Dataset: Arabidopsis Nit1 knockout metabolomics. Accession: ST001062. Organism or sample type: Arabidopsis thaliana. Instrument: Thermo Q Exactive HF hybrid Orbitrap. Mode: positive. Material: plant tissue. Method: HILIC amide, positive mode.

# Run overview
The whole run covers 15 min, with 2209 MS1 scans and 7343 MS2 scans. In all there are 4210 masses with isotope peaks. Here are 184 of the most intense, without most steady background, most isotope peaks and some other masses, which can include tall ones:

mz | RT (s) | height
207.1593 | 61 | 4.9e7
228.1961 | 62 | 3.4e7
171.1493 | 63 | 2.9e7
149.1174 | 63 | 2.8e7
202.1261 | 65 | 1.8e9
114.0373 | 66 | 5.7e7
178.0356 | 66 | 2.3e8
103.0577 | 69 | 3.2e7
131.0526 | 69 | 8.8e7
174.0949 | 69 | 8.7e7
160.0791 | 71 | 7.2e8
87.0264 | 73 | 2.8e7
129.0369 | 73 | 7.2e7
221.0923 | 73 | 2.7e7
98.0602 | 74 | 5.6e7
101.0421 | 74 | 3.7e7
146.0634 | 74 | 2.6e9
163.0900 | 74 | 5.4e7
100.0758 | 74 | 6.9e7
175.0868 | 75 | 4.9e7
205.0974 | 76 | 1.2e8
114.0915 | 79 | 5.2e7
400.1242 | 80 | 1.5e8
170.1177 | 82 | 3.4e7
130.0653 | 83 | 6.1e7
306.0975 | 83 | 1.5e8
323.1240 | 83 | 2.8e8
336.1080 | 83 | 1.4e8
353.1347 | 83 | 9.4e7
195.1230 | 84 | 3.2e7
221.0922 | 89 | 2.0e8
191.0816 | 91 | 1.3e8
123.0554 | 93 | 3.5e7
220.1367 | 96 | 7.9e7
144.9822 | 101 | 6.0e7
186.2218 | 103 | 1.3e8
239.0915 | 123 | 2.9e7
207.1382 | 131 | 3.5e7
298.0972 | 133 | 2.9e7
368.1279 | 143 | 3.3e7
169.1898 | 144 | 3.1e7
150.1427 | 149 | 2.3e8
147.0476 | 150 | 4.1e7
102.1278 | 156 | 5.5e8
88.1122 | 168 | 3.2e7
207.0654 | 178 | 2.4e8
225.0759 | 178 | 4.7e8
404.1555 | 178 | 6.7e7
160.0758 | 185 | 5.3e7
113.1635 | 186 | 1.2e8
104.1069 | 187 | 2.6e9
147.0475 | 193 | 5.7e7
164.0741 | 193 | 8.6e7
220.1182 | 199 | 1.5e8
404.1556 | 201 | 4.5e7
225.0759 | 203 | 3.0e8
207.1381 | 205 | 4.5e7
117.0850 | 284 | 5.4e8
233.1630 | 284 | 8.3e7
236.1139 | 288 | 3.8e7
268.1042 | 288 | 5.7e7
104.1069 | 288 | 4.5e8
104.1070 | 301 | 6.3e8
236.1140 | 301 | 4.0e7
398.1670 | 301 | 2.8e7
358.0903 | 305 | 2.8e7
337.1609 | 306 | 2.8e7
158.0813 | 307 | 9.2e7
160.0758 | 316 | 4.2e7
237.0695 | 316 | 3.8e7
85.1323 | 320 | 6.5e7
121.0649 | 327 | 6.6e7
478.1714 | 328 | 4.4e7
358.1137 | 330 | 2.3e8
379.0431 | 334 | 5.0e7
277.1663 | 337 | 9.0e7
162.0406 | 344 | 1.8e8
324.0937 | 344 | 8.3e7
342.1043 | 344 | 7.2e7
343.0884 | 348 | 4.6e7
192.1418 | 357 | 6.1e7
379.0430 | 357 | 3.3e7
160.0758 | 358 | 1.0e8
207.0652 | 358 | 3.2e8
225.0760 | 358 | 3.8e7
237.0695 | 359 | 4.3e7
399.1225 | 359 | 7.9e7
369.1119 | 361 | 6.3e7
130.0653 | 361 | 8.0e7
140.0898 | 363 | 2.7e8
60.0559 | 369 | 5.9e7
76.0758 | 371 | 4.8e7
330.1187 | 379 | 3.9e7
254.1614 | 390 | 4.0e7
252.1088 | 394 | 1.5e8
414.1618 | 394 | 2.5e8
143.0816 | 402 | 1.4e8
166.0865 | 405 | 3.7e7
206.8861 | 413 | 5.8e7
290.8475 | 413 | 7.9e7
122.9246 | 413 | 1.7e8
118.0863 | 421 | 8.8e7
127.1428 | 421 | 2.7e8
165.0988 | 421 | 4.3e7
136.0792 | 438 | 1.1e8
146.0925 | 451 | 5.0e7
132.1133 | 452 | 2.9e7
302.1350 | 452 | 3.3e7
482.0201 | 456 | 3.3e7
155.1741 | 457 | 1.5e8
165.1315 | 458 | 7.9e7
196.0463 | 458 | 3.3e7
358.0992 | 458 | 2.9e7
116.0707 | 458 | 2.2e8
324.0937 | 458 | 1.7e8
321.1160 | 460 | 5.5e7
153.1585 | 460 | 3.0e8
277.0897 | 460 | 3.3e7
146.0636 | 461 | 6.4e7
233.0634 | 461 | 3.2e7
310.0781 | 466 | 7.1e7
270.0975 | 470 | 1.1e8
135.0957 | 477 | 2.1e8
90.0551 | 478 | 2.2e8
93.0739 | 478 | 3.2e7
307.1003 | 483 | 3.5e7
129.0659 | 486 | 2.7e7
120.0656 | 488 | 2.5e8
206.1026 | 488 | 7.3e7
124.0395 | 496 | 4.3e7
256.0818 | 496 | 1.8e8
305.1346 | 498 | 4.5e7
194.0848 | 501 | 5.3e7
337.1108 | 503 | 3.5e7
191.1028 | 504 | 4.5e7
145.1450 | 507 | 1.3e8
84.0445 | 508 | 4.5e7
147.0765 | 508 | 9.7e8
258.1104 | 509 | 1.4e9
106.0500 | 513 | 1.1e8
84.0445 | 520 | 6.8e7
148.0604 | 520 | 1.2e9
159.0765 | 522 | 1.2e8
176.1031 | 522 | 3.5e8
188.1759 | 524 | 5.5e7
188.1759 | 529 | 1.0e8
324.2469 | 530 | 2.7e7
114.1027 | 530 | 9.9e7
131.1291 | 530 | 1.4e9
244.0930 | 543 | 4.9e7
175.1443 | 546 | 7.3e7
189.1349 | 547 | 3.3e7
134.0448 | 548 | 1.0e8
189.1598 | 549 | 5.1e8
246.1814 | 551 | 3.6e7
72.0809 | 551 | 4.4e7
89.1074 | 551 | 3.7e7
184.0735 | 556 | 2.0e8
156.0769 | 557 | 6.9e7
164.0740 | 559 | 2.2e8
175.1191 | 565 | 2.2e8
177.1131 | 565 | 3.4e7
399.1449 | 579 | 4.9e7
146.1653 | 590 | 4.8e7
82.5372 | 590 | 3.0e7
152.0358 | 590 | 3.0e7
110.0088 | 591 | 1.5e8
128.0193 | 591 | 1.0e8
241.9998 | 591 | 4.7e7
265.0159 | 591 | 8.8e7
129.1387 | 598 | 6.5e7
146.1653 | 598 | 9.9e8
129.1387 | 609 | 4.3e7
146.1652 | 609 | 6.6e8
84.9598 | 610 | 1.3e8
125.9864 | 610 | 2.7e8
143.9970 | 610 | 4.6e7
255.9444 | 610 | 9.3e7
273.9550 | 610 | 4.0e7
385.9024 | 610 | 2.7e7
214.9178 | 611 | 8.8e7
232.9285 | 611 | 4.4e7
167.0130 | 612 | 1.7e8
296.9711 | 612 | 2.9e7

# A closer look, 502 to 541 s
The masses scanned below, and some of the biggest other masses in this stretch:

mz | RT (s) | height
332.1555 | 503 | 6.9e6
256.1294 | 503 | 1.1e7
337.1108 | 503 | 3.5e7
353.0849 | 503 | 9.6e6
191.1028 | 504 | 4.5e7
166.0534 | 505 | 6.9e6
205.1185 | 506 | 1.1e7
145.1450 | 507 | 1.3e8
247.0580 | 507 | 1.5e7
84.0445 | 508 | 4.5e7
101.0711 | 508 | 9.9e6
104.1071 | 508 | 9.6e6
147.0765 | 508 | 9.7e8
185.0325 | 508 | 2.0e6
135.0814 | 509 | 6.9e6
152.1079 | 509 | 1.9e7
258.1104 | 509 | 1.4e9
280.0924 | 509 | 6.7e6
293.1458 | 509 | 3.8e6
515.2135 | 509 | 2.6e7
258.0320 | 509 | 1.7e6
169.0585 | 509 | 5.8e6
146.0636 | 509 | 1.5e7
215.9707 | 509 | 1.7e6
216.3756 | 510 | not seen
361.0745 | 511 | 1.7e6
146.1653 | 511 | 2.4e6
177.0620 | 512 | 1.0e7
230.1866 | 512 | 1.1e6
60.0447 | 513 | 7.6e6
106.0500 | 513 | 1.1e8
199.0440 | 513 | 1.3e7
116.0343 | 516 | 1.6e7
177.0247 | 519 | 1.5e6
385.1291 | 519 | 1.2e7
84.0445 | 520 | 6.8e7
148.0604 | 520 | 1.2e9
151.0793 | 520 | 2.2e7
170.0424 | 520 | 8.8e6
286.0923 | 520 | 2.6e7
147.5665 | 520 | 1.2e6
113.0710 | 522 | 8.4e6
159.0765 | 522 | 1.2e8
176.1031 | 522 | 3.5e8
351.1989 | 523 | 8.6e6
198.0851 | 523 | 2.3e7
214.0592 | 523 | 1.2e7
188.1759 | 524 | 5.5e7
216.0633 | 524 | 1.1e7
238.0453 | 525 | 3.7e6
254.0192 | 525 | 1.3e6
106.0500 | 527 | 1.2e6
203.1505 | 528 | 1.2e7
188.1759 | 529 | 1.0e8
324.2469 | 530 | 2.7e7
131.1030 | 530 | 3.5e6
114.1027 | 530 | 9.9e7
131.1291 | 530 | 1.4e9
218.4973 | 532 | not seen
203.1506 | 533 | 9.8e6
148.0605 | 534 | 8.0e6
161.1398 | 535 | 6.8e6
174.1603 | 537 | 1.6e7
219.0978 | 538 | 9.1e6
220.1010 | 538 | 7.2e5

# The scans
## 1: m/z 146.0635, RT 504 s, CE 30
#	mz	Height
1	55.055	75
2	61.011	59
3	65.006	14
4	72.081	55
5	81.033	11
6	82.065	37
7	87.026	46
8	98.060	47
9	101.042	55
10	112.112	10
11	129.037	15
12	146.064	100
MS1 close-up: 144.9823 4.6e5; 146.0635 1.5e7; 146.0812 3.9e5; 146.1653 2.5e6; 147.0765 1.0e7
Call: Ion formula C6H12NOS+; adduct and structure open. Estimated probability 1.00. Class: Sulfoxides.
Annotated peaks:
- 146.064: C6H12NOS+ precursor
- 129.037: C6H9OS+ loss of NH3
- 101.042: C5H9S+ loss of CH3NO
- 98.060: C5H8NO+ loss of CH4S
- 87.026: C4H7S+ loss of C2H5NO
- 82.065: C5H8N+ loss of CH4OS
- 81.033: C5H5O+
- 72.081: C4H10N+ loss of C2H2OS
- 65.006: CH5OS+ loss of C5H7N
- 61.011: C2H5S+ loss of C4H7NO
- 55.055: C4H7+ loss of C2H5NOS

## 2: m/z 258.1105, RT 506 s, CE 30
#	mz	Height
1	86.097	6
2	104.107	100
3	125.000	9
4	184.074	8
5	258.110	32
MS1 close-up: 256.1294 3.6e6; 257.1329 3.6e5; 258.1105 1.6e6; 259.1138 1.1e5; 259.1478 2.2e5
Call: C8H21NO6P, seen as [M]+. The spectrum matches Glycero-3-phosphocholine, C[N+](C)(C)CCOP(=O)(O)OCC(O)CO (MSI level 2). (Lipids and lipid-like molecules > Glycerophospholipids).
Annotated peaks:
- 258.110: C8H21NO6P+ precursor
- 184.074: C5H15NO4P+ loss of C3H6O2
- 125.000: C2H6O4P+
- 104.107: C5H14NO+
- 86.097: C5H12N+

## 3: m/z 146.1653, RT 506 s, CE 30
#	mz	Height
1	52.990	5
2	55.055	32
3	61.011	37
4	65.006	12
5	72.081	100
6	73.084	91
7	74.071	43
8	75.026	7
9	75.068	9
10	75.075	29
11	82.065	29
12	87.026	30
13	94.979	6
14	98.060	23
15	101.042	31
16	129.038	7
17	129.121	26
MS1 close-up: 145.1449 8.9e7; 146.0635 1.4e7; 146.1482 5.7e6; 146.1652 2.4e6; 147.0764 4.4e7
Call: [M+H]+ of C7H19N3; a weak lead is spermidine, NCCCCNCCCN or something close to it. Much of the strong signal is not assigned to this ion. The spectrum may be mixed.

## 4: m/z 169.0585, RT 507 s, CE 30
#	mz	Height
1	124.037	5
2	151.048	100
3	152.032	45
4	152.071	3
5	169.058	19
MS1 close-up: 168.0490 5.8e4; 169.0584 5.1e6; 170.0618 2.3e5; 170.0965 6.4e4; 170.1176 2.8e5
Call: Best structure, with high confidence: Glutamine, NC(=O)CCC(N)C(=O)O (C5H10N2O3, [M+Na]+). Estimated probability 0.94. Class: Carboxylic acids and derivatives.
Annotated peaks:
- 169.058: C5H10N2NaO3+ precursor
- 152.032: C5H7NNaO3+ loss of NH3
- 151.048: C5H8N2NaO2+ loss of H2O
- 124.037: C4H7NNaO2+ loss of CH3NO
Candidates for C5H10N2O3 [M+Na]+, with the chance of each:
- Glutamine, NC(=O)CCC(N)C(=O)O 94%
- something else 6%

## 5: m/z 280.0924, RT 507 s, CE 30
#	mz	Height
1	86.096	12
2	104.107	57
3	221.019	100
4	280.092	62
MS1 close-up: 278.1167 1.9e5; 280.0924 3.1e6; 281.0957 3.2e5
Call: Best structure, with high confidence: Glycero-3-phosphocholine, C[N+](C)(C)CCOP(=O)([O-])OCC(O)CO (C8H20NO6P, [M+Na]+). Estimated probability 0.98. Class: Glycerophospholipids.
Annotated peaks:
- 280.092: C8H20NNaO6P+ precursor
- 221.019: C5H11NaO6P+ (*CCOP(=O)([O-])OCC(O)CO)
- 104.107: C5H14NO+ choline
- 86.096: C5H12N+
Candidates for C8H20NO6P [M+Na]+, with the chance of each:
- Glycero-3-phosphocholine, C[N+](C)(C)CCOP(=O)([O-])OCC(O)CO 98%
- something else 2%

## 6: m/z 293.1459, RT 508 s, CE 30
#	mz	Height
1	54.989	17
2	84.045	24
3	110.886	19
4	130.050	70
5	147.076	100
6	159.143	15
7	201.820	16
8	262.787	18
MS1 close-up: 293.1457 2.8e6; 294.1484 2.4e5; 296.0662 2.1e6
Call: Elutes with scan 4, and the two masses fit one molecule, C5H10N2O3, as [M+Na]+ there and [2M+H]+ here. That would make the ion C10H21N4O6+.
Annotated peaks:
- 147.076: C5H11N2O3+
- 130.050: C5H8NO3+
- 84.045: C4H6NO+

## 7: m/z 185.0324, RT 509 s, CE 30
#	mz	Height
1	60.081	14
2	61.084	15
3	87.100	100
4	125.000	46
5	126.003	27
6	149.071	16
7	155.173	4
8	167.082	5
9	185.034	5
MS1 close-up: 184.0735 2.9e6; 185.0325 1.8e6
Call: Comes out with scan 4, and together they fit one molecule, C5H10N2O3, as [M+Na]+ there and [M+K]+ here. Without that clue: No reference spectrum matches. No formula scored well.

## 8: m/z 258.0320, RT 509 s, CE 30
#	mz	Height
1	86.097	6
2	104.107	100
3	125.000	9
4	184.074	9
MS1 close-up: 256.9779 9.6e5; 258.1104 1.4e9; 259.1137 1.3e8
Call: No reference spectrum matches. No formula scored well. The spectrum may be mixed.

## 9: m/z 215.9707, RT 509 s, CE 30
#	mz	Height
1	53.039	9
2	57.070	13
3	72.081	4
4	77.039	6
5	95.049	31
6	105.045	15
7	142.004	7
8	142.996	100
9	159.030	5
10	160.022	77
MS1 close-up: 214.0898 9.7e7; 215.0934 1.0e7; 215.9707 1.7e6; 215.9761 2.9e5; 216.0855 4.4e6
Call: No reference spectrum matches. No formula scored well. The spectrum may be mixed.

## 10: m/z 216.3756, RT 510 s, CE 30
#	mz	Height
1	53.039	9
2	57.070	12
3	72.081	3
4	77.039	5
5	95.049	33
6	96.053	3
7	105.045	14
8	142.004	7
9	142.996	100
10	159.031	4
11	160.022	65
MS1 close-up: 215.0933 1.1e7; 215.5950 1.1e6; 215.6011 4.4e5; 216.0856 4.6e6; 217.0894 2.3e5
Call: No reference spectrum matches. No formula scored well.

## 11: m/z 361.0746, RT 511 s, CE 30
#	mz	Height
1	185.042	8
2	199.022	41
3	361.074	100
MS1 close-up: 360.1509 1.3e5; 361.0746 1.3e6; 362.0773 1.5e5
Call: Likely ascorbyl glucoside, O=C1OC(C(O)CO)C(O)=C1OC1OC(CO)C(O)C(O)C1O or a close isomer (C12H18O11, [M+Na]+). Estimated probability 0.81.
Annotated peaks:
- 361.074: C12H18NaO11+ precursor
- 199.022: C6H8NaO6+
- 185.042: C6H10NaO5+
Candidates for C12H18O11 [M+Na]+, with the chance of each:
- ascorbyl glucoside, O=C1OC(C(O)CO)C(O)=C1OC1OC(CO)C(O)C(O)C1O 30%
- something else 70%

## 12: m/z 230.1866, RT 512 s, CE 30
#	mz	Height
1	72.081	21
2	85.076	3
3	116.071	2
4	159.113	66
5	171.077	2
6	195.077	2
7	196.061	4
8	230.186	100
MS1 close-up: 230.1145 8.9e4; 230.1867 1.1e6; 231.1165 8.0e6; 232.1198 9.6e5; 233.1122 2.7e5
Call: Tentative composition C11H24N3O2+. Estimated probability 0.83.
Annotated peaks:
- 230.186: C11H24N3O2+ precursor
- 159.113: C7H15N2O2+ loss of C4H9N
- 85.076: C4H9N2+
- 72.081: C4H10N+

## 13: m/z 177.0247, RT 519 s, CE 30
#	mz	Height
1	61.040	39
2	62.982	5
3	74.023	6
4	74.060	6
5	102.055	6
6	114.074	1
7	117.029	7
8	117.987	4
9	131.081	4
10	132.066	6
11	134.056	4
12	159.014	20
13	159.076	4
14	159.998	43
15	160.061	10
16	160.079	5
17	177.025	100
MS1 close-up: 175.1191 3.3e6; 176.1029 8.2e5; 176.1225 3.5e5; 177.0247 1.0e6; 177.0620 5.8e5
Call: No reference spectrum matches. No formula scored well. Neutral losses: NH3 to 159.998, H2O to 159.014.

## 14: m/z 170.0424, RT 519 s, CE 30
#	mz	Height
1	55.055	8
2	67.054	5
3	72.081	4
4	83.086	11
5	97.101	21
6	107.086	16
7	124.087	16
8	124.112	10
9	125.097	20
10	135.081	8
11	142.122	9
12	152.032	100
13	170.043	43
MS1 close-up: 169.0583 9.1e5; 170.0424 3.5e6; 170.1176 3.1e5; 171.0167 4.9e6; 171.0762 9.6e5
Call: Likely glutamic acid, NC(CCC(=O)O)C(=O)O (C5H9NO4, [M+Na]+). Estimated probability 0.81. Class: Carboxylic acids and derivatives.
Annotated peaks:
- 170.043: C5H9NNaO4+ precursor
- 152.032: C5H7NNaO3+ loss of H2O
- 67.054: C5H7+
- 55.055: C4H7+
Candidates for C5H9NO4 [M+Na]+, with the chance of each:
- glutamic acid, NC(CCC(=O)O)C(=O)O 81%
- something else 19%

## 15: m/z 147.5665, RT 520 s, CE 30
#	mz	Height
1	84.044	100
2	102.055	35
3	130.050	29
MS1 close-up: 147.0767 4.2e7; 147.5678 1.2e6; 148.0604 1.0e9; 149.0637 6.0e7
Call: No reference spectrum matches. No formula scored well. The spectrum may be mixed.

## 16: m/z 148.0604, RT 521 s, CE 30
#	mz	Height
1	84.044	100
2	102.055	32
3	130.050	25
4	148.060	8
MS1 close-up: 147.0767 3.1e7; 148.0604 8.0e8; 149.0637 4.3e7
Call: Appears at about the same time as scan 14, and together they fit one molecule, C5H9NO4, as [M+Na]+ there and [M+H]+ here. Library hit: glutamic acid; C5H9NO4; [M+H]+; NC(CCC(=O)O)C(=O)O. Belongs to Organic acids and derivatives / Carboxylic acids and derivatives.
Annotated peaks:
- 148.060: C5H10NO4+ precursor
- 130.050: C5H8NO3+ loss of H2O
- 102.055: C4H8NO2+ loss of CH2O2
- 84.044: C4H6NO+ loss of CH2O2 + H2O

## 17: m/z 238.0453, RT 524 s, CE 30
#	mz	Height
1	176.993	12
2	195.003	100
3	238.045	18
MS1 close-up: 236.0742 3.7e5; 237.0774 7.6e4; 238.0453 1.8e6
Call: Tentatively glycerol-3-phosphoethanolamine, NCCOP(=O)(O)OCC(O)CO (C5H14NO6P, [M+Na]+). Estimated probability 0.61. Class: Glycerophospholipids.
Annotated peaks:
- 238.045: C5H14NNaO6P+ precursor
- 195.003: C3H9NaO6P+ loss of C2H5N
- 176.993: C3H7NaO5P+ loss of C2H7NO
Candidates for C5H14NO6P [M+Na]+, with the chance of each:
- glycerol-3-phosphoethanolamine, NCCOP(=O)(O)OCC(O)CO 61%
- something else 39%

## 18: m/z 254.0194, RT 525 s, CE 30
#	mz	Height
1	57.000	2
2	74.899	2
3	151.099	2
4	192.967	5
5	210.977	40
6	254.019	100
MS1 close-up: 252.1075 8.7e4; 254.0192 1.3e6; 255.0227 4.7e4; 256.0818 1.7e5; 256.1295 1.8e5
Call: Elutes with scan 17, and together they fit one molecule, C5H14NO6P, as [M+Na]+ there and [M+K]+ here. Without that clue: Likely inorganic or metal-containing ion. Estimated probability 0.65.

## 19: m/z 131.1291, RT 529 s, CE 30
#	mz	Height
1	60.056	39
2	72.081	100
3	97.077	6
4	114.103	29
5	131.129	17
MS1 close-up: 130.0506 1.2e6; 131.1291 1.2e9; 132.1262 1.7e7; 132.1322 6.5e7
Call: Tentatively Agmatine, N=C(N)NCCCCN (C5H14N4, [M+H]+). Estimated probability 0.58. Class: Organonitrogen compounds.
Annotated peaks:
- 131.129: C5H15N4+ precursor
- 114.103: C5H12N3+ loss of NH3
- 72.081: C4H10N+ loss of CH5N3
Candidates for C5H14N4 [M+H]+, with the chance of each:
- Agmatine, N=C(N)NCCCCN 58%
- something else 42%

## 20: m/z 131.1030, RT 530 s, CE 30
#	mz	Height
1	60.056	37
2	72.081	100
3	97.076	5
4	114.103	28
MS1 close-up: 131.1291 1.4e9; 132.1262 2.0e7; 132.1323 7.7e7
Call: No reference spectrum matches. No formula scored well. The spectrum may be mixed.

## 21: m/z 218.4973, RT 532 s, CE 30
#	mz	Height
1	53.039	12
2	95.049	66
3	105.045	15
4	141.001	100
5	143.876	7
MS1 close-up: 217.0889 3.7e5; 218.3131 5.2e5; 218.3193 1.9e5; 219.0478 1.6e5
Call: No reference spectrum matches. No formula scored well.

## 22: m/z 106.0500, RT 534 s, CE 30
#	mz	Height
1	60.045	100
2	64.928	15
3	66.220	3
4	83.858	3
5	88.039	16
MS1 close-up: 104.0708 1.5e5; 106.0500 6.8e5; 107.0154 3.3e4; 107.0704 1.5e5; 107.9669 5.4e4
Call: Tentatively SERINE, NC(CO)C(=O)O (C3H7NO3, [M+H]+). Estimated probability 0.62. Class: Carboxylic acids and derivatives.
Annotated peaks:
- 88.039: C3H6NO2+ loss of H2O
- 60.045: C2H6NO+ loss of CH2O2
Candidates for C3H7NO3 [M+H]+, with the chance of each:
- SERINE, NC(CO)C(=O)O 62%
- something else 38%

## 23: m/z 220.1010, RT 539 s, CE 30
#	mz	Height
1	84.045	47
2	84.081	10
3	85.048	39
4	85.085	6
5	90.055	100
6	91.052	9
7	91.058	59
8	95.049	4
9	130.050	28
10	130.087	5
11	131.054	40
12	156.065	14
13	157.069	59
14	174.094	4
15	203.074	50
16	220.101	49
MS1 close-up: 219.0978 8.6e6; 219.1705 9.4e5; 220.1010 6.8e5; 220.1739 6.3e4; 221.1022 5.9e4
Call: Ion formula C8H15N2O5+; adduct and structure open. The selected precursor is its M+1 isotope peak.

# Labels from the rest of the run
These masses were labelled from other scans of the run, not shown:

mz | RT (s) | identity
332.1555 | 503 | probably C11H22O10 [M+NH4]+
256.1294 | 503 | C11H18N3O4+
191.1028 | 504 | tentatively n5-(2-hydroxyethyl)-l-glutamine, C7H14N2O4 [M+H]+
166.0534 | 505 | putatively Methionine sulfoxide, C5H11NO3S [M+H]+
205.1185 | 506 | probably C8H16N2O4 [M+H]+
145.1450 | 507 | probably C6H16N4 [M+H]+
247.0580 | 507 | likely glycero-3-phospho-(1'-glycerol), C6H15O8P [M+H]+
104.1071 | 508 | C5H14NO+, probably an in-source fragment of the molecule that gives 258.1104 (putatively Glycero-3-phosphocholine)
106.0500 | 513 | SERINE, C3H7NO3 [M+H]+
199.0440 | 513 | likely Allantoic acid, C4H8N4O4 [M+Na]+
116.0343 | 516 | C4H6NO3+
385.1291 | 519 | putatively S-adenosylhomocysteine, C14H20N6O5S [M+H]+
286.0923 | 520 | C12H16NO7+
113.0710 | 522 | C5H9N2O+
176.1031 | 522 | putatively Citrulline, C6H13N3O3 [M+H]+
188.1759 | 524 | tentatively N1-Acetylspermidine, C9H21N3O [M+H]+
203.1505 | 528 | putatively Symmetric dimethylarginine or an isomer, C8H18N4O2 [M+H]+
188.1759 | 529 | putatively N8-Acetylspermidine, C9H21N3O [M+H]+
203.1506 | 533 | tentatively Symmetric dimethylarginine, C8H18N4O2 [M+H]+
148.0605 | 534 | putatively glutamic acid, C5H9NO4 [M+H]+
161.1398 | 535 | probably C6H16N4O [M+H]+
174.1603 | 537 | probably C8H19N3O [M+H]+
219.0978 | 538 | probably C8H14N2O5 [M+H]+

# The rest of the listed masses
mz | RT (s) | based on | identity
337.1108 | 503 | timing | probably [M+Na]+ of the molecule that gives 332.1555 (C11H22O10)
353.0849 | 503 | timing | probably [M+K]+ of the molecule that gives 332.1555 (C11H22O10)
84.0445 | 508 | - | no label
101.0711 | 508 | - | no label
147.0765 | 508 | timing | probably [M+H]+ of the molecule that gives 169.0585 (Glutamine)
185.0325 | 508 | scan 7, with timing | probably [M+K]+ of the molecule that gives 169.0585 (Glutamine)
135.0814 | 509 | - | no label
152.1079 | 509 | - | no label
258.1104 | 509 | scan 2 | putatively Glycero-3-phosphocholine, C8H21NO6P [M]+
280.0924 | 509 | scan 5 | Glycero-3-phosphocholine, C8H20NO6P [M+Na]+
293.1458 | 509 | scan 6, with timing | probably [2M+H]+ of the molecule that gives 169.0585 (Glutamine)
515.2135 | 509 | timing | probably [2M+H]+ of the molecule that gives 280.0924 (Glycero-3-phosphocholine)
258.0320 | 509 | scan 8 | no label
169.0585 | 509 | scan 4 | Glutamine, C5H10N2O3 [M+Na]+
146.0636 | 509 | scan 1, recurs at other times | C6H12NOS+ (perhaps background, or a peak's tail)
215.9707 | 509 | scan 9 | no label
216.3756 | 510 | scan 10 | no label
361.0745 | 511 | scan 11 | likely ascorbyl glucoside or an isomer, C12H18O11 [M+Na]+
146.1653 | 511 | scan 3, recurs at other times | tentatively spermidine or an isomer, C7H19N3 [M+H]+ (the spectrum may be mixed) (perhaps background, or a peak's tail)
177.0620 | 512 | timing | probably [M+H]+ of the molecule that gives 199.0440 (likely Allantoic acid)
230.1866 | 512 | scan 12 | tentatively C11H24N3O2+
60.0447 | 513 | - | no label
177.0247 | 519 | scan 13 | no label
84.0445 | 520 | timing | probably an in-source fragment of the molecule that gives 148.0604 (putatively glutamic acid)
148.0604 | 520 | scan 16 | putatively glutamic acid, C5H9NO4 [M+H]+
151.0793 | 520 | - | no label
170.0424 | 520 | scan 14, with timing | probably [M+Na]+ of the molecule that gives 148.0604 (putatively glutamic acid)
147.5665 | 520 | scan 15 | no label
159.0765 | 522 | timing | probably [M+H-NH3]+ of the molecule that gives 176.1031 (putatively Citrulline)
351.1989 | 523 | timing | probably [2M+H]+ of the molecule that gives 176.1031 (putatively Citrulline)
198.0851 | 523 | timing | probably [M+Na]+ of the molecule that gives 176.1031 (putatively Citrulline)
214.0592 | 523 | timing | probably [M+K]+ of the molecule that gives 176.1031 (putatively Citrulline)
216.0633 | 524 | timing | probably [M+H]+ of the molecule that gives 238.0453 (tentatively glycerol-3-phosphoethanolamine)
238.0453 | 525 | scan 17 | tentatively glycerol-3-phosphoethanolamine, C5H14NO6P [M+Na]+
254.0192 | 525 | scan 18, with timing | probably [M+K]+ of the molecule that gives 238.0453 (tentatively glycerol-3-phosphoethanolamine)
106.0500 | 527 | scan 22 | tentatively SERINE, C3H7NO3 [M+H]+
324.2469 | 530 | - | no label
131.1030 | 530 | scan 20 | no label
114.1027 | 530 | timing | probably [M+H-NH3]+ of the molecule that gives 131.1291 (tentatively Agmatine)
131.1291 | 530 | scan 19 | tentatively Agmatine, C5H14N4 [M+H]+
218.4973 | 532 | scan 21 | no label
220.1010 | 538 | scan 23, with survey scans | probably an isotope peak of 219.0978

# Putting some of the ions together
- At 503 s, 3 masses probably come from one molecule, C11H22O10: 332.1555 [M+NH4]+, 337.1108 [M+Na]+ and 353.0849 [M+K]+.
- At 509 s, 2 masses probably come from one molecule, putatively Glycero-3-phosphocholine (C8H21NO6P): 258.1104 [M]+ and 104.1071 fragment.
- At 509 s, 2 masses probably come from one molecule, Glycero-3-phosphocholine (C8H20NO6P): 280.0924 [M+Na]+ and 515.2135 [2M+H]+.
- At 509 s, 4 masses probably come from one molecule, Glutamine (C5H10N2O3): 169.0585 [M+Na]+, 147.0765 [M+H]+, 185.0325 [M+K]+ and 293.1458 [2M+H]+.
- At 513 s, 2 masses probably come from one molecule, likely Allantoic acid (C4H8N4O4): 199.0440 [M+Na]+ and 177.0620 [M+H]+.
- At 520 s, 3 masses probably come from one molecule, putatively glutamic acid (C5H9NO4): 148.0604 [M+H]+, 170.0424 [M+Na]+ and 84.0445 fragment.
- At 522 s, 5 masses probably come from one molecule, putatively Citrulline (C6H13N3O3): 176.1031 [M+H]+, 198.0851 [M+Na]+, 214.0592 [M+K]+, 351.1989 [2M+H]+ and 159.0765 [M+H-NH3]+.
- At 525 s, 3 masses probably come from one molecule, tentatively glycerol-3-phosphoethanolamine (C5H14NO6P): 238.0453 [M+Na]+, 216.0633 [M+H]+ and 254.0192 [M+K]+.
- At 530 s, 2 masses probably come from one molecule, tentatively Agmatine (C5H14N4): 131.1291 [M+H]+ and 114.1027 [M+H-NH3]+.